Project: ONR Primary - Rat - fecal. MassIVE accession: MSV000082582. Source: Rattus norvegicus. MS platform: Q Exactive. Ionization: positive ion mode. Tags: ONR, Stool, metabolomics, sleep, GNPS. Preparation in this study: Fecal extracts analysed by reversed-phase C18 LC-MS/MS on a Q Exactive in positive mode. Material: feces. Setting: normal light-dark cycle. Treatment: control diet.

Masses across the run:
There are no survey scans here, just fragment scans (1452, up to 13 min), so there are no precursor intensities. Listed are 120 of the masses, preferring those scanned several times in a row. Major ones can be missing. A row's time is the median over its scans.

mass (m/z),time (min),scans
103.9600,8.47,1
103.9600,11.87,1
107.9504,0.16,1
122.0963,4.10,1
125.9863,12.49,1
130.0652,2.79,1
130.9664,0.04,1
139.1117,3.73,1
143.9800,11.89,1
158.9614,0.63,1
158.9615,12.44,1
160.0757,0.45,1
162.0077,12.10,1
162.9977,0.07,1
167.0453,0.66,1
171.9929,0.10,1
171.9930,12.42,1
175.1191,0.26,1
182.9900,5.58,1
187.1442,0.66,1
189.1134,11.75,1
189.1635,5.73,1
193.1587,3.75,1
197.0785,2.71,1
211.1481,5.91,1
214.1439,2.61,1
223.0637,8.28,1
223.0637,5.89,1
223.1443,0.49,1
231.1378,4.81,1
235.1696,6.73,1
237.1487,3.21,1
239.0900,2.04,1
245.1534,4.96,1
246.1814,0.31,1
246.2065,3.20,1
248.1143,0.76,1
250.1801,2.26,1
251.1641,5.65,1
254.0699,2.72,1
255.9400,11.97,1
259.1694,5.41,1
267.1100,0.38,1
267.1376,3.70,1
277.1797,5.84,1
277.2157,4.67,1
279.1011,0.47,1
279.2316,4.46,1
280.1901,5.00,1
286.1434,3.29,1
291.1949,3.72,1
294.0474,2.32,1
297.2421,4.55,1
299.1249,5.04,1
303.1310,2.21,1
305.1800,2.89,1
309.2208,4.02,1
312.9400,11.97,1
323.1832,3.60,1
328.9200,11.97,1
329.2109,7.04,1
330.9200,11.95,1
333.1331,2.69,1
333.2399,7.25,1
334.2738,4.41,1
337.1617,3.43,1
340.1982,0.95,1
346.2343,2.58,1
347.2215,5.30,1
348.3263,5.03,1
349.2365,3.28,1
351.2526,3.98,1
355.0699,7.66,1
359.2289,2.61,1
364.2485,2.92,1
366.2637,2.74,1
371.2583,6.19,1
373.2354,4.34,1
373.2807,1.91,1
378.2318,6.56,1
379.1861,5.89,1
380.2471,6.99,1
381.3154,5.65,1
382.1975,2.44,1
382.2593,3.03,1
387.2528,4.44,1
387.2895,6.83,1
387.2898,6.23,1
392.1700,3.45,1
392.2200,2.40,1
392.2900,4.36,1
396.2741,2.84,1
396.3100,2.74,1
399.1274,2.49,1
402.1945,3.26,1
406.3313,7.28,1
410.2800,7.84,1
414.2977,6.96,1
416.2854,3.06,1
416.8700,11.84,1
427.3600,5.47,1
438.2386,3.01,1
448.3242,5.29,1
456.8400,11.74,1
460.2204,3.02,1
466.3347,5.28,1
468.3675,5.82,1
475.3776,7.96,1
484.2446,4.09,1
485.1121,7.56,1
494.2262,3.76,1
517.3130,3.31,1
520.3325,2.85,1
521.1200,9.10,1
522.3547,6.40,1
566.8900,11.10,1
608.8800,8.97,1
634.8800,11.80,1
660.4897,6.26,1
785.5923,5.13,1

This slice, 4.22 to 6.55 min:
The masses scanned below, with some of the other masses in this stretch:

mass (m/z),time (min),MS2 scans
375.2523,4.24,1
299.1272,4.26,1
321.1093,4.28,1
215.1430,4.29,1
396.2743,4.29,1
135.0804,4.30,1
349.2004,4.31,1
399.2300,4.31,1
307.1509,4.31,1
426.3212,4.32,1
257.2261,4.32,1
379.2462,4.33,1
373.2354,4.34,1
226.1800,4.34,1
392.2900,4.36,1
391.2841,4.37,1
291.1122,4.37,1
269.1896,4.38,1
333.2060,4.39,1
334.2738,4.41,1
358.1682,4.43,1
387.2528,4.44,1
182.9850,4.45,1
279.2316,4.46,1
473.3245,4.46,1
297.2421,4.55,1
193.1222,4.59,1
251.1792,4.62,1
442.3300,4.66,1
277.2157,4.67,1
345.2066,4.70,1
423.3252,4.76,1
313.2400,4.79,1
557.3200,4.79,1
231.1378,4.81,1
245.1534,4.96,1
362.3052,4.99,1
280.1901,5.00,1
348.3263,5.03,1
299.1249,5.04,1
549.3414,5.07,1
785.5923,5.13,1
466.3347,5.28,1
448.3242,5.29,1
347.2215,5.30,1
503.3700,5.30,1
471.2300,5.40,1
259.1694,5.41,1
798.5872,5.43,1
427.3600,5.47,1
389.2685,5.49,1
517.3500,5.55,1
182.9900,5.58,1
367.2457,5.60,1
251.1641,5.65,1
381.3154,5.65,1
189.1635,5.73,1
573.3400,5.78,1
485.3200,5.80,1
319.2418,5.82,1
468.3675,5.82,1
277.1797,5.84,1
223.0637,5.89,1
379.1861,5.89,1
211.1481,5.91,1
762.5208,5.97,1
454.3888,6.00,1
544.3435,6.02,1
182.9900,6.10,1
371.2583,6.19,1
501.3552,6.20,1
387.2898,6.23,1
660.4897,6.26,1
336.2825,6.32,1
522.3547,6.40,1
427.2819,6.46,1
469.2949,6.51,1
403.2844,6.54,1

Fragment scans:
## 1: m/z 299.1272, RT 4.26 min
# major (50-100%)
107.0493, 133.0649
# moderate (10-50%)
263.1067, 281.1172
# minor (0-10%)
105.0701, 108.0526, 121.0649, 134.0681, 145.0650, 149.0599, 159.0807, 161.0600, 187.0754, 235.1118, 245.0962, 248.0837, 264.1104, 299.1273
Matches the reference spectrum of Enterolactone. Formula C18H18O4, ion [M+H]+, structure O=C1OCC(Cc2cccc(O)c2)C1Cc1cccc(O)c1.
Peak assignments: 105.0701 = C8H9+; 107.0493 = C7H7O+ from *Cc1cccc(O)c1; 121.0649 = C8H9O+; 133.0649 = C9H9O+; 145.0650 = C10H9O+; 149.0599 = C9H9O2+; 159.0807 = C11H11O+; 161.0600 = C10H9O2+; 187.0754 = C12H11O2+; 235.1118 = C17H15O+ (loss of CH2O2 + H2O); 245.0962 = C18H13O+ (loss of 3 H2O); 263.1067 = C18H15O2+ (loss of 2 H2O); 281.1172 = C18H17O3+ (loss of H2O); 299.1273 = C18H19O4+ (precursor)

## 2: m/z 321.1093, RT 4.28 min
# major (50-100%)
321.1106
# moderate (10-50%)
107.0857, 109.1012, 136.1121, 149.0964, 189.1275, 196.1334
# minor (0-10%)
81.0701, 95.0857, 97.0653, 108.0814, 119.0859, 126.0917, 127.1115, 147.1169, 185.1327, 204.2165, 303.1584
Comes out with scan 1, and together they fit one molecule, C18H18O4, as [M+H]+ there and [M+Na]+ here. So this ion is probably C18H18NaO4+.
Ranked candidates for C18H18O4 [M+Na]+: metochalcone, COc1ccc(C=CC(=O)c2ccc(OC)cc2OC)cc1, p=0.21; 5,7-dimethoxy-8-methyl-2-phenyl-2,3-dihydrochromen-4-one, COc1cc(OC)c2c(c1C)OC(c1ccccc1)CC2=O, p=0.03; something else, p=0.76
Peak assignments: 81.0701 = C6H9+; 95.0857 = C7H11+; 97.0653 = C6H9O+; 107.0857 = C8H11+; 109.1012 = C8H13+; 119.0859 = C9H11+; 147.1169 = C11H15+; 149.0964 = C10H13O+; 185.1327 = C14H17+; 321.1106 = C18H18NaO4+ (precursor)

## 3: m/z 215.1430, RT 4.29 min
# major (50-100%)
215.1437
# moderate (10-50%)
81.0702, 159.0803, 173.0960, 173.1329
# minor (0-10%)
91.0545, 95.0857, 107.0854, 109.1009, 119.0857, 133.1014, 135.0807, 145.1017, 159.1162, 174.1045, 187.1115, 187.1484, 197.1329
Ion formula C15H19O+; adduct and structure open. (p = 1.00).
Peak assignments: 81.0702 = C6H9+; 91.0545 = C7H7+; 95.0857 = C7H11+; 107.0854 = C8H11+; 109.1009 = C8H13+; 119.0857 = C9H11+ (loss of C6H8O); 133.1014 = C10H13+ (loss of C5H6O); 135.0807 = C9H11O+ (loss of C6H8); 145.1017 = C11H13+ (loss of C4H6O); 159.0803 = C11H11O+ (loss of C4H8); 159.1162 = C12H15+ (loss of C3H4O); 173.0960 = C12H13O+ (loss of C3H6); 173.1329 = C13H17+ (loss of C2H2O); 174.1045 = C12H14O+•; 187.1115 = C13H15O+ (loss of C2H4); 187.1484 = C14H19+ (loss of CO); 197.1329 = C15H17+ (loss of H2O); 215.1437 = C15H19O+ (precursor)

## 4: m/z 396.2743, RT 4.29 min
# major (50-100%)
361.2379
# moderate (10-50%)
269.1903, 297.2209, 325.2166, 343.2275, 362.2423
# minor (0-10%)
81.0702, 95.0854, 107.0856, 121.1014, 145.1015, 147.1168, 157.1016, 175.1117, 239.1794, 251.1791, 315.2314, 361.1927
Likely formula C22H34O5 ([M+NH4]+, ion C22H38NO5+). (p = 0.98).
Peak assignments: 81.0702 = C6H9+; 95.0854 = C7H11+; 107.0856 = C8H11+; 121.1014 = C9H13+; 145.1015 = C11H13+; 147.1168 = C11H15+; 157.1016 = C12H13+; 175.1117 = C12H15O+; 251.1791 = C19H23+; 269.1903 = C19H25O+; 297.2209 = C21H29O+; 315.2314 = C21H31O2+; 325.2166 = C22H29O2+; 343.2275 = C22H31O3+ (loss of 2 H2O + NH3); 361.2379 = C22H33O4+ (loss of H2O + NH3)

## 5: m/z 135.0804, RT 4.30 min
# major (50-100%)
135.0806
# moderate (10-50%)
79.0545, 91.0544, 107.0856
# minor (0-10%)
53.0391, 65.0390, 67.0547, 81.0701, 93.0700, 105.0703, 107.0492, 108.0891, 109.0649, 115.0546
Ion formula C9H11O+; adduct and structure open. (p = 1.00).
Peak assignments: 67.0547 = C5H7+ (loss of C4H4O); 79.0545 = C6H7+ (loss of C3H4O); 91.0544 = C7H7+ (loss of C2H4O); 93.0700 = C7H9+ (loss of C2H2O); 105.0703 = C8H9+ (loss of CH2O); 107.0492 = C7H7O+ (loss of C2H4); 107.0856 = C8H11+ (loss of CO); 109.0649 = C7H9O+ (loss of C2H2); 135.0806 = C9H11O+ (precursor)

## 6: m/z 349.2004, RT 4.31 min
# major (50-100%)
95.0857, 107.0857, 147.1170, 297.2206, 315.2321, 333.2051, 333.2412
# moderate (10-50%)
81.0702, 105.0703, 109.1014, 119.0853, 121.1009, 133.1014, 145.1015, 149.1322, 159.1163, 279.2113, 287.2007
Best ion formula, uncertain: C20H29O5+. (p = 0.54).
Peak assignments: 81.0702 = C6H9+; 95.0857 = C7H11+; 105.0703 = C8H9+; 107.0857 = C8H11+; 109.1014 = C8H13+; 119.0853 = C9H11+; 121.1009 = C9H13+; 133.1014 = C10H13+; 145.1015 = C11H13+; 147.1170 = C11H15+; 149.1322 = C11H17+; 159.1163 = C12H15+; 287.2007 = C19H27O2+ (loss of CH2O3)

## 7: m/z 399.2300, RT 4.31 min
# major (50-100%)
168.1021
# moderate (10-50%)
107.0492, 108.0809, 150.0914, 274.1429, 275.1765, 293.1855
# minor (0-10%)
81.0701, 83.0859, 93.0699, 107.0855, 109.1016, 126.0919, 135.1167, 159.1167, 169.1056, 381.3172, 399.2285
Likely formula C23H30N2O4 ([M+H]+, ion C23H31N2O4+). (p = 0.83).
Peak assignments: 83.0859 = C6H11+; 107.0492 = C7H7O+; 108.0809 = C7H10N+; 109.1016 = C8H13+; 150.0914 = C9H12NO+; 168.1021 = C9H14NO2+; 274.1429 = C16H20NO3+; 275.1765 = C16H23N2O2+; 293.1855 = C16H25N2O3+; 399.2285 = C23H31N2O4+ (precursor)

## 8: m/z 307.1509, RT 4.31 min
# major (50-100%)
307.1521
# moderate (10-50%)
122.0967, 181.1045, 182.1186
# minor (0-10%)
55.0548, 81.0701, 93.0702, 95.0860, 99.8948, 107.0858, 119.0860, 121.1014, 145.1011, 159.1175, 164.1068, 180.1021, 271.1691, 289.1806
Fragments with one fitting formula: 145.1011 C11H13+, 121.1014 C9H13+, 119.0860 C9H11+, 107.0858 C8H11+, 95.0860 C7H11+, 93.0702 C7H9+, 81.0701 C6H9+, 55.0548 C4H7+.

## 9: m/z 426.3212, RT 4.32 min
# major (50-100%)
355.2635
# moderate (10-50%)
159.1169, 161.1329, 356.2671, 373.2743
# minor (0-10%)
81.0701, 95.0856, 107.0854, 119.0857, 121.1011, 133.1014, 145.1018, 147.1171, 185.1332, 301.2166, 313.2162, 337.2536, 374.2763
[M+NH4]+ of C24H40O5, probably Muricholic acid, CC(CCC(=O)O)C1CCC2C3C(O)C(O)C4CC(O)CCC4(C)C3CCC12C. (p = 0.72).
Ranked candidates for C24H40O5 [M+NH4]+: Muricholic acid, CC(CCC(=O)O)C1CCC2C3C(O)C(O)C4CC(O)CCC4(C)C3CCC12C, p=0.72; CC(CCC(=O)O)C1CCC2C3C(O)CC4CC(O)CCC4(C)C3C(O)CC12C, p=0.05; something else, p=0.23
Peak assignments: 81.0701 = C6H9+; 95.0856 = C7H11+; 107.0854 = C8H11+; 119.0857 = C9H11+; 121.1011 = C9H13+; 133.1014 = C10H13+; 145.1018 = C11H13+; 147.1171 = C11H15+; 159.1169 = C12H15+; 161.1329 = C12H17+; 185.1332 = C14H17+; 313.2162 = C21H29O2+; 337.2536 = C24H33O+; 355.2635 = C24H35O2+; 373.2743 = C24H37O3+ (loss of 2 H2O + NH3)

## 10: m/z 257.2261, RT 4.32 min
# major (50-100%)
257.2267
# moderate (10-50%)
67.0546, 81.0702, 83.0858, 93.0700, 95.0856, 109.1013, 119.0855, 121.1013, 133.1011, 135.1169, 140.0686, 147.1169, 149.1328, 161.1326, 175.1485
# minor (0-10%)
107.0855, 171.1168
Ion formula C19H29+; adduct and structure open. (p = 1.00).
Ranked candidates: Androstane-3,17-diol, CC12CCC3C(CCC4CC(O)CCC43C)C1CCC2O as [M+H-2H2O]+, p=0.08; CC12CCCC1C1CC=C3CC(O)CCC3(C)C1CC2 as [M+H-H2O]+, p=0.08; CC12CCCC=C1CCC1C2CCC2(C)C(O)CCC12 as [M+H-H2O]+, p=0.08; something else, p=0.76
Peak assignments: 67.0546 = C5H7+; 81.0702 = C6H9+; 83.0858 = C6H11+; 93.0700 = C7H9+; 95.0856 = C7H11+; 107.0855 = C8H11+; 109.1013 = C8H13+; 119.0855 = C9H11+; 121.1013 = C9H13+; 133.1011 = C10H13+; 135.1169 = C10H15+; 147.1169 = C11H15+; 149.1328 = C11H17+; 161.1326 = C12H17+ (loss of C7H12); 171.1168 = C13H15+ (loss of C6H14); 175.1485 = C13H19+ (loss of C6H10); 257.2267 = C19H29+ (precursor)

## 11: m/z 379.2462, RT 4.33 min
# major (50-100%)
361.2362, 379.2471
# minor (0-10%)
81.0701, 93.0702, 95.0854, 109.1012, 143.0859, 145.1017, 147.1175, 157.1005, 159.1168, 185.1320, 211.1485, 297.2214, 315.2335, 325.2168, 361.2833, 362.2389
Best ion formula, uncertain: C20H36NaO5+. A better scan would help confirm this. (p = 0.89).
Peak assignments: 81.0701 = C6H9+; 93.0702 = C7H9+; 95.0854 = C7H11+; 109.1012 = C8H13+; 143.0859 = C11H11+; 145.1017 = C11H13+; 147.1175 = C11H15+; 157.1005 = C12H13+; 159.1168 = C12H15+; 185.1320 = C14H17+; 361.2362 = C20H34NaO4+ (loss of H2O); 379.2471 = C20H36NaO5+ (precursor)

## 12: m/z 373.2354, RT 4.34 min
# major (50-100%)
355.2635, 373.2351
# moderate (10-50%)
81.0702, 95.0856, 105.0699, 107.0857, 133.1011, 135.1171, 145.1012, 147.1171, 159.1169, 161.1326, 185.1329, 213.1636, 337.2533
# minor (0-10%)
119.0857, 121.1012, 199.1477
Best ion formula, uncertain: C21H34NaO4+. (p = 0.50).
Ranked candidates for C21H34O4 [M+Na]+: Tetrahydrocorticosterone, CC12CC(O)C3C(CCC4CC(O)CCC43C)C1CCC2C(=O)CO, p=0.38; something else, p=0.62
Peak assignments: 81.0702 = C6H9+; 95.0856 = C7H11+; 105.0699 = C8H9+; 107.0857 = C8H11+; 119.0857 = C9H11+; 121.1012 = C9H13+; 133.1011 = C10H13+; 135.1171 = C10H15+; 145.1012 = C11H13+; 147.1171 = C11H15+; 159.1169 = C12H15+; 161.1326 = C12H17+; 185.1329 = C14H17+; 199.1477 = C15H19+; 213.1636 = C16H21+; 373.2351 = C21H34NaO4+ (precursor)

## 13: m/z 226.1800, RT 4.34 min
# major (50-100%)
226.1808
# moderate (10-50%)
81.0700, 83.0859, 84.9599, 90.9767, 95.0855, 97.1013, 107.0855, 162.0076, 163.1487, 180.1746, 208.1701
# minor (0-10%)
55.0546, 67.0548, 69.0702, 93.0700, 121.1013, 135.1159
Ion formula C13H24NO2+; adduct and structure open. (p = 1.00).
Peak assignments: 55.0546 = C4H7+; 67.0548 = C5H7+; 69.0702 = C5H9+; 81.0700 = C6H9+; 83.0859 = C6H11+; 93.0700 = C7H9+; 95.0855 = C7H11+; 97.1013 = C7H13+; 107.0855 = C8H11+; 121.1013 = C9H13+; 163.1487 = C12H19+ (loss of CH5NO2); 180.1746 = C12H22N+ (loss of CH2O2); 208.1701 = C13H22NO+ (loss of H2O); 226.1808 = C13H24NO2+ (precursor)

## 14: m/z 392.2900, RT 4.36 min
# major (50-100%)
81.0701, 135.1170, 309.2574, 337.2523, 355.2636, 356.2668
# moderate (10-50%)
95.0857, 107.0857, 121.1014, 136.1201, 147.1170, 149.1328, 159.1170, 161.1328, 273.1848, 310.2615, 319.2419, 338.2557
Fragments with one fitting formula: 161.1328 C12H17+, 159.1170 C12H15+, 149.1328 C11H17+, 147.1170 C11H15+, 135.1170 C10H15+, 121.1014 C9H13+, 107.0857 C8H11+, 95.0857 C7H11+, 81.0701 C6H9+. Candidate ion formulas, none certain: C22H38N3O3+ 0.20.

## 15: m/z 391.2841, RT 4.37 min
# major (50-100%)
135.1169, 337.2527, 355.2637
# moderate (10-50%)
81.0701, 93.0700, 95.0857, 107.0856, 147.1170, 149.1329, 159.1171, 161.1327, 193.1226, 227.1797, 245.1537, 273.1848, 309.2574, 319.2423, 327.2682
Likely formula C24H38O4 ([M+H]+, ion C24H39O4+). (p = 0.77).
Ranked candidates for C24H38O4 [M+H]+: 3beta,6beta-Dihydroxychol-4-en-24-oic Acid, CC(CCC(=O)O)C1CCC2C3CC(O)C4=CC(O)CCC4(C)C3CCC12C, p=0.06; 3beta,7beta-Dihydroxychol-5-en-24-oic Acid, CC(CCC(=O)O)C1CCC2C3C(O)C=C4CC(O)CCC4(C)C3CCC12C, p=0.06; something else, p=0.88
Peak assignments: 81.0701 = C6H9+; 93.0700 = C7H9+; 95.0857 = C7H11+; 107.0856 = C8H11+; 135.1169 = C10H15+; 147.1170 = C11H15+; 149.1329 = C11H17+; 159.1171 = C12H15+; 161.1327 = C12H17+; 193.1226 = C12H17O2+; 227.1797 = C17H23+; 245.1537 = C16H21O2+; 273.1848 = C18H25O2+; 309.2574 = C23H33+; 319.2423 = C24H31+; 327.2682 = C23H35O+ (loss of CH2O2 + H2O); 337.2527 = C24H33O+ (loss of 3 H2O); 355.2637 = C24H35O2+ (loss of 2 H2O)

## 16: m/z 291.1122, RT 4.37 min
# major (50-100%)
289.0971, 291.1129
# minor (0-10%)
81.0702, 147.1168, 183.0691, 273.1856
Best ion formula, uncertain: C18H15N2O2+. A better scan would help confirm this.

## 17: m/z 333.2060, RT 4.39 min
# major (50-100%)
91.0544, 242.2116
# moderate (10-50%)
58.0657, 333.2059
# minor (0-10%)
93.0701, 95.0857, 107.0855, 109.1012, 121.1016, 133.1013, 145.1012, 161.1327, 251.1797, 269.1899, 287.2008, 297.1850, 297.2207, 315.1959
Likely formula C20H28O4 ([M+H]+, ion C20H29O4+). (p = 0.80).
Peak assignments: 91.0544 = C7H7+; 95.0857 = C7H11+; 251.1797 = C19H23+; 269.1899 = C19H25O+ (loss of CH2O2 + H2O); 287.2008 = C19H27O2+ (loss of CH2O2); 315.1959 = C20H27O3+ (loss of H2O); 333.2059 = C20H29O4+ (precursor)

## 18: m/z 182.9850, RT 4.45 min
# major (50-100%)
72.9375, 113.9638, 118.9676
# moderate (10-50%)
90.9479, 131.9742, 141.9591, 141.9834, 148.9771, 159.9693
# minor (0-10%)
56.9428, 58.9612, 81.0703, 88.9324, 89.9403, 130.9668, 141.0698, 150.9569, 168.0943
Likely inorganic or metal-containing ion. (p = 0.80)

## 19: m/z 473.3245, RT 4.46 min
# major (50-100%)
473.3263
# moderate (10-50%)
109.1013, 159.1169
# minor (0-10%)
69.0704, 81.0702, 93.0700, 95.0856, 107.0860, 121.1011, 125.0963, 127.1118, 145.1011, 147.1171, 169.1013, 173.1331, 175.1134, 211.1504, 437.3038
Losses from the precursor: 2 H2O to 437.3038. Fragments with one fitting formula: 173.1331 C13H17+, 169.1013 C13H13+, 159.1169 C12H15+, 147.1171 C11H15+, 145.1011 C11H13+, 125.0963 C8H13O+, 121.1011 C9H13+, 109.1013 C8H13+, 107.0860 C8H11+, 95.0856 C7H11+, 93.0700 C7H9+, 81.0702 C6H9+, 69.0704 C5H9+.

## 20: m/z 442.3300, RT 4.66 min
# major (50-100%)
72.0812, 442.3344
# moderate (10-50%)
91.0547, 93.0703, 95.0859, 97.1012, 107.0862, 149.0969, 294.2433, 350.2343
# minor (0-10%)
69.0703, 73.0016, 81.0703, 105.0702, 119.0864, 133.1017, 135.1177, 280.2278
Best ion formula, uncertain: C28H44NO3+. A better scan would help confirm this. (p = 0.77).
Peak assignments: 69.0703 = C5H9+; 72.0812 = C4H10N+; 81.0703 = C6H9+; 91.0547 = C7H7+; 93.0703 = C7H9+; 95.0859 = C7H11+; 97.1012 = C7H13+; 105.0702 = C8H9+; 107.0862 = C8H11+; 119.0864 = C9H11+; 133.1017 = C10H13+; 135.1177 = C10H15+; 149.0969 = C10H13O+; 280.2278 = C17H30NO2+; 294.2433 = C18H32NO2+; 442.3344 = C28H44NO3+ (precursor)

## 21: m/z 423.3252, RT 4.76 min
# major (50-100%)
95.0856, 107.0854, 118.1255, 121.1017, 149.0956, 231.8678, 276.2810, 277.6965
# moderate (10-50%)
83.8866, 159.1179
Best ion formula, uncertain: C29H43O2+. (p = 0.71).
Peak assignments: 95.0856 = C7H11+; 107.0854 = C8H11+; 121.1017 = C9H13+; 149.0956 = C10H13O+; 159.1179 = C12H15+

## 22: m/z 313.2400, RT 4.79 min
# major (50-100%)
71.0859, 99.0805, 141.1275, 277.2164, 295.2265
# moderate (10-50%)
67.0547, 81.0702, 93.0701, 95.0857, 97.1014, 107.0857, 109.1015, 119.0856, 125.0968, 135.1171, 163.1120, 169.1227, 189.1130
Fragments with one fitting formula: 135.1171 C10H15+, 125.0968 C8H13O+, 109.1015 C8H13+, 107.0857 C8H11+, 99.0805 C6H11O+, 97.1014 C7H13+, 95.0857 C7H11+, 93.0701 C7H9+, 81.0702 C6H9+, 71.0859 C5H11+, 67.0547 C5H7+.

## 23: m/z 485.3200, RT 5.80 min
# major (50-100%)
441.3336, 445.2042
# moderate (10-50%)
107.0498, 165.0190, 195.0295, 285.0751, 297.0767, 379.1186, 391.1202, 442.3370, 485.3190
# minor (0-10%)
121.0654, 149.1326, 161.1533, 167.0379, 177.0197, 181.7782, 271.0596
Fragments with one fitting formula: 161.1533 C9H21O2+, 149.1326 C11H17+, 121.0654 C8H9O+, 107.0498 C7H7O+.

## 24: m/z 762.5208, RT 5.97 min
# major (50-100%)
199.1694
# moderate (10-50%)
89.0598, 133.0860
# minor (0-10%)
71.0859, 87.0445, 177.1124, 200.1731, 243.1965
[M+NH4]+ of C36H72O15, probably CCCCCCCCCC(=O)OCCOCCOCCOCCOCCOCCOCCOCCOCCOCCOCCOCCOCCO. (p = 0.73). Likely class: Fatty Acyls.
Ranked candidates for C36H72O15 [M+NH4]+: CCCCCCCCCC(=O)OCCOCCOCCOCCOCCOCCOCCOCCOCCOCCOCCOCCOCCO, p=0.73; something else, p=0.27
Peak assignments: 89.0598 = C4H9O2+ from *CCOCCO; 133.0860 = C6H13O3+ from *CCOCCOCCO; 199.1694 = C12H23O2+ from *CCOC(=O)CCCCCCCCC

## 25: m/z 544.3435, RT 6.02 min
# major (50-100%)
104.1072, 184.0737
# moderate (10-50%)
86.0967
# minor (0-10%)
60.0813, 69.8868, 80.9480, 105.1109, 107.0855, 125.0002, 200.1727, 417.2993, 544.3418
Probably LPC 20:4, C28H50NO7P, as [M+H]+. (p = 0.87).
Peak assignments: 86.0967 = C5H12N+; 104.1072 = C5H14NO+; 125.0002 = C2H6O4P+; 184.0737 = C5H15NO4P+; 544.3418 = C28H51NO7P+ (precursor)

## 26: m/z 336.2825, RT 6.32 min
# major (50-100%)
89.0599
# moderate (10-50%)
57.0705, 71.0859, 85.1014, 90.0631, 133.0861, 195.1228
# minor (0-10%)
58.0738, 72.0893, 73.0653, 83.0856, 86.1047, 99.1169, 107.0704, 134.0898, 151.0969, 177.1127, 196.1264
[M+H]+ of C18H38O5; a weak lead is 2-[2-[2-(2-decoxyethoxy)ethoxy]ethoxy]ethanol, CCCCCCCCCCOCCOCCOCCOCCO or something close to it. The selected precursor is its M+1 isotope peak. (p = 0.58)

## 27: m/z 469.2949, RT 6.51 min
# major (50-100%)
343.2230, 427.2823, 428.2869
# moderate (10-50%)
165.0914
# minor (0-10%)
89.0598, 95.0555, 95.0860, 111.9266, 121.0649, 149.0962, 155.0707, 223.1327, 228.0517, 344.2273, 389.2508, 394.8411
Best ion formula, uncertain: C22H46O8P+. A better scan would help confirm this.

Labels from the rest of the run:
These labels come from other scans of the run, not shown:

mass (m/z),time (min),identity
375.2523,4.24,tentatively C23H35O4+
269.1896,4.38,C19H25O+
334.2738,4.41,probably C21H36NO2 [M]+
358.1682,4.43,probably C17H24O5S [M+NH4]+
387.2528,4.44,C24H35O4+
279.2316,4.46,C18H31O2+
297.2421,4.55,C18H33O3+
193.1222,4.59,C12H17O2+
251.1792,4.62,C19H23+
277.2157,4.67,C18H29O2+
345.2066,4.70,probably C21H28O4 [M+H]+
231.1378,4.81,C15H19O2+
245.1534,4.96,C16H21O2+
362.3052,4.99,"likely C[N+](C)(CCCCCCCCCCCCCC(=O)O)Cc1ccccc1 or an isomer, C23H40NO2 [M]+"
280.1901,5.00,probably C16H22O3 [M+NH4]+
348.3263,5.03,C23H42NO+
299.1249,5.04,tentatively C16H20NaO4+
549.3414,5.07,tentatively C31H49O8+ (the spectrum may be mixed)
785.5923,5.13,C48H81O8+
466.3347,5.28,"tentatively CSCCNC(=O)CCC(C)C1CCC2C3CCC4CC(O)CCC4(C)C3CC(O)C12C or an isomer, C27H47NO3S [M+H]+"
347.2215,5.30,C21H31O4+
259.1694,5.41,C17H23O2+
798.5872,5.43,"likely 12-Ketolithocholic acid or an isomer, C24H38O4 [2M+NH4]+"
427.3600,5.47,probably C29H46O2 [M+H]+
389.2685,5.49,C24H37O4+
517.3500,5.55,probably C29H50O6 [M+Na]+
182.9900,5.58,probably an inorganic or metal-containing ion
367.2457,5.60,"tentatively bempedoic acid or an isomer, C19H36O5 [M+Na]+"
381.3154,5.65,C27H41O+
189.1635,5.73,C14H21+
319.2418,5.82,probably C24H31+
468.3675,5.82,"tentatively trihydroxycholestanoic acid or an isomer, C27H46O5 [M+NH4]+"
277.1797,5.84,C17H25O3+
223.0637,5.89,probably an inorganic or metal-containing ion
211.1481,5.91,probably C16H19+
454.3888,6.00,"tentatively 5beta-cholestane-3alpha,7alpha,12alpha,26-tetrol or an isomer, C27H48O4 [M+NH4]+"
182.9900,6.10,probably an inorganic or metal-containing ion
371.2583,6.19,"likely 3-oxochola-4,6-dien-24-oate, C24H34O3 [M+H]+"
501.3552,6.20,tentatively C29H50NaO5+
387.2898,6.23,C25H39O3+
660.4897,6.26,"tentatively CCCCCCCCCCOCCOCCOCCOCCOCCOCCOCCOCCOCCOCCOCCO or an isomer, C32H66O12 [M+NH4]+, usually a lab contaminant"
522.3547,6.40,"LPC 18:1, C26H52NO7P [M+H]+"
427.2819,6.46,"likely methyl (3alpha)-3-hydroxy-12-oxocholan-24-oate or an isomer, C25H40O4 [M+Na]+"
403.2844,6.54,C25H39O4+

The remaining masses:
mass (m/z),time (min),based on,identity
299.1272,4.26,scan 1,"putatively Enterolactone, C18H18O4 [M+H]+"
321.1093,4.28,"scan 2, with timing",probably [M+Na]+ of the molecule that gives 299.1272 (putatively Enterolactone)
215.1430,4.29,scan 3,C15H19O+
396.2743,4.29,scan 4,probably C22H34O5 [M+NH4]+
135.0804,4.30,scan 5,C9H11O+
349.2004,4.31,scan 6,tentatively C20H29O5+
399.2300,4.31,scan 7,probably C23H30N2O4 [M+H]+
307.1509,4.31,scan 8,not assigned
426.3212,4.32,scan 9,"likely Muricholic acid, C24H40O5 [M+NH4]+"
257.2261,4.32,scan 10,C19H29+
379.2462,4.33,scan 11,tentatively C20H36NaO5+
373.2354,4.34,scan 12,tentatively C21H34NaO4+
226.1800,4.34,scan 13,C13H24NO2+
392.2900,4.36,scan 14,not assigned
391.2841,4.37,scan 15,probably C24H38O4 [M+H]+
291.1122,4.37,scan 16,tentatively C18H15N2O2+
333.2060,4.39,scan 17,probably C20H28O4 [M+H]+
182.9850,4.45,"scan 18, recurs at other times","probably an inorganic or metal-containing ion (perhaps background, or a peak's tail)"
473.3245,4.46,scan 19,not assigned
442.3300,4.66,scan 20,tentatively C28H44NO3+
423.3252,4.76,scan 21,tentatively C29H43O2+
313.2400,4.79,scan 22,not assigned
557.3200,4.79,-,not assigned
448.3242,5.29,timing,probably [M+H-H2O]+ of the molecule that gives 466.3347 (C27H47NO3S)
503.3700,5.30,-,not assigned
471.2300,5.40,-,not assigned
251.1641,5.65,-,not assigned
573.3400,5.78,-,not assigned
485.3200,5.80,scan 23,not assigned
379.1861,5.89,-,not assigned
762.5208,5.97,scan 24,"likely CCCCCCCCCC(=O)OCCOCCOCCOCCOCCOCCOCCOCCOCCOCCOCCOCCOCCO, C36H72O15 [M+NH4]+, usually a lab contaminant"
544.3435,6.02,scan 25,"likely LPC 20:4, C28H50NO7P [M+H]+"
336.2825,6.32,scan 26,perhaps an isotope peak of C18H39O5+
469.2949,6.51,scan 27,tentatively C22H46O8P+

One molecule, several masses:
- At 4.26 min, 2 masses probably come from one molecule, putatively Enterolactone (C18H18O4): 299.1272 [M+H]+ and 321.1093 [M+Na]+.
- At 5.28 min, 2 masses probably come from one molecule, tentatively CSCCNC(=O)CCC(C)C1CCC2C3CCC4CC(O)CCC4(C)C3CC(O)C12C or an isomer (C27H47NO3S): 466.3347 [M+H]+ and 448.3242 [M+H-H2O]+.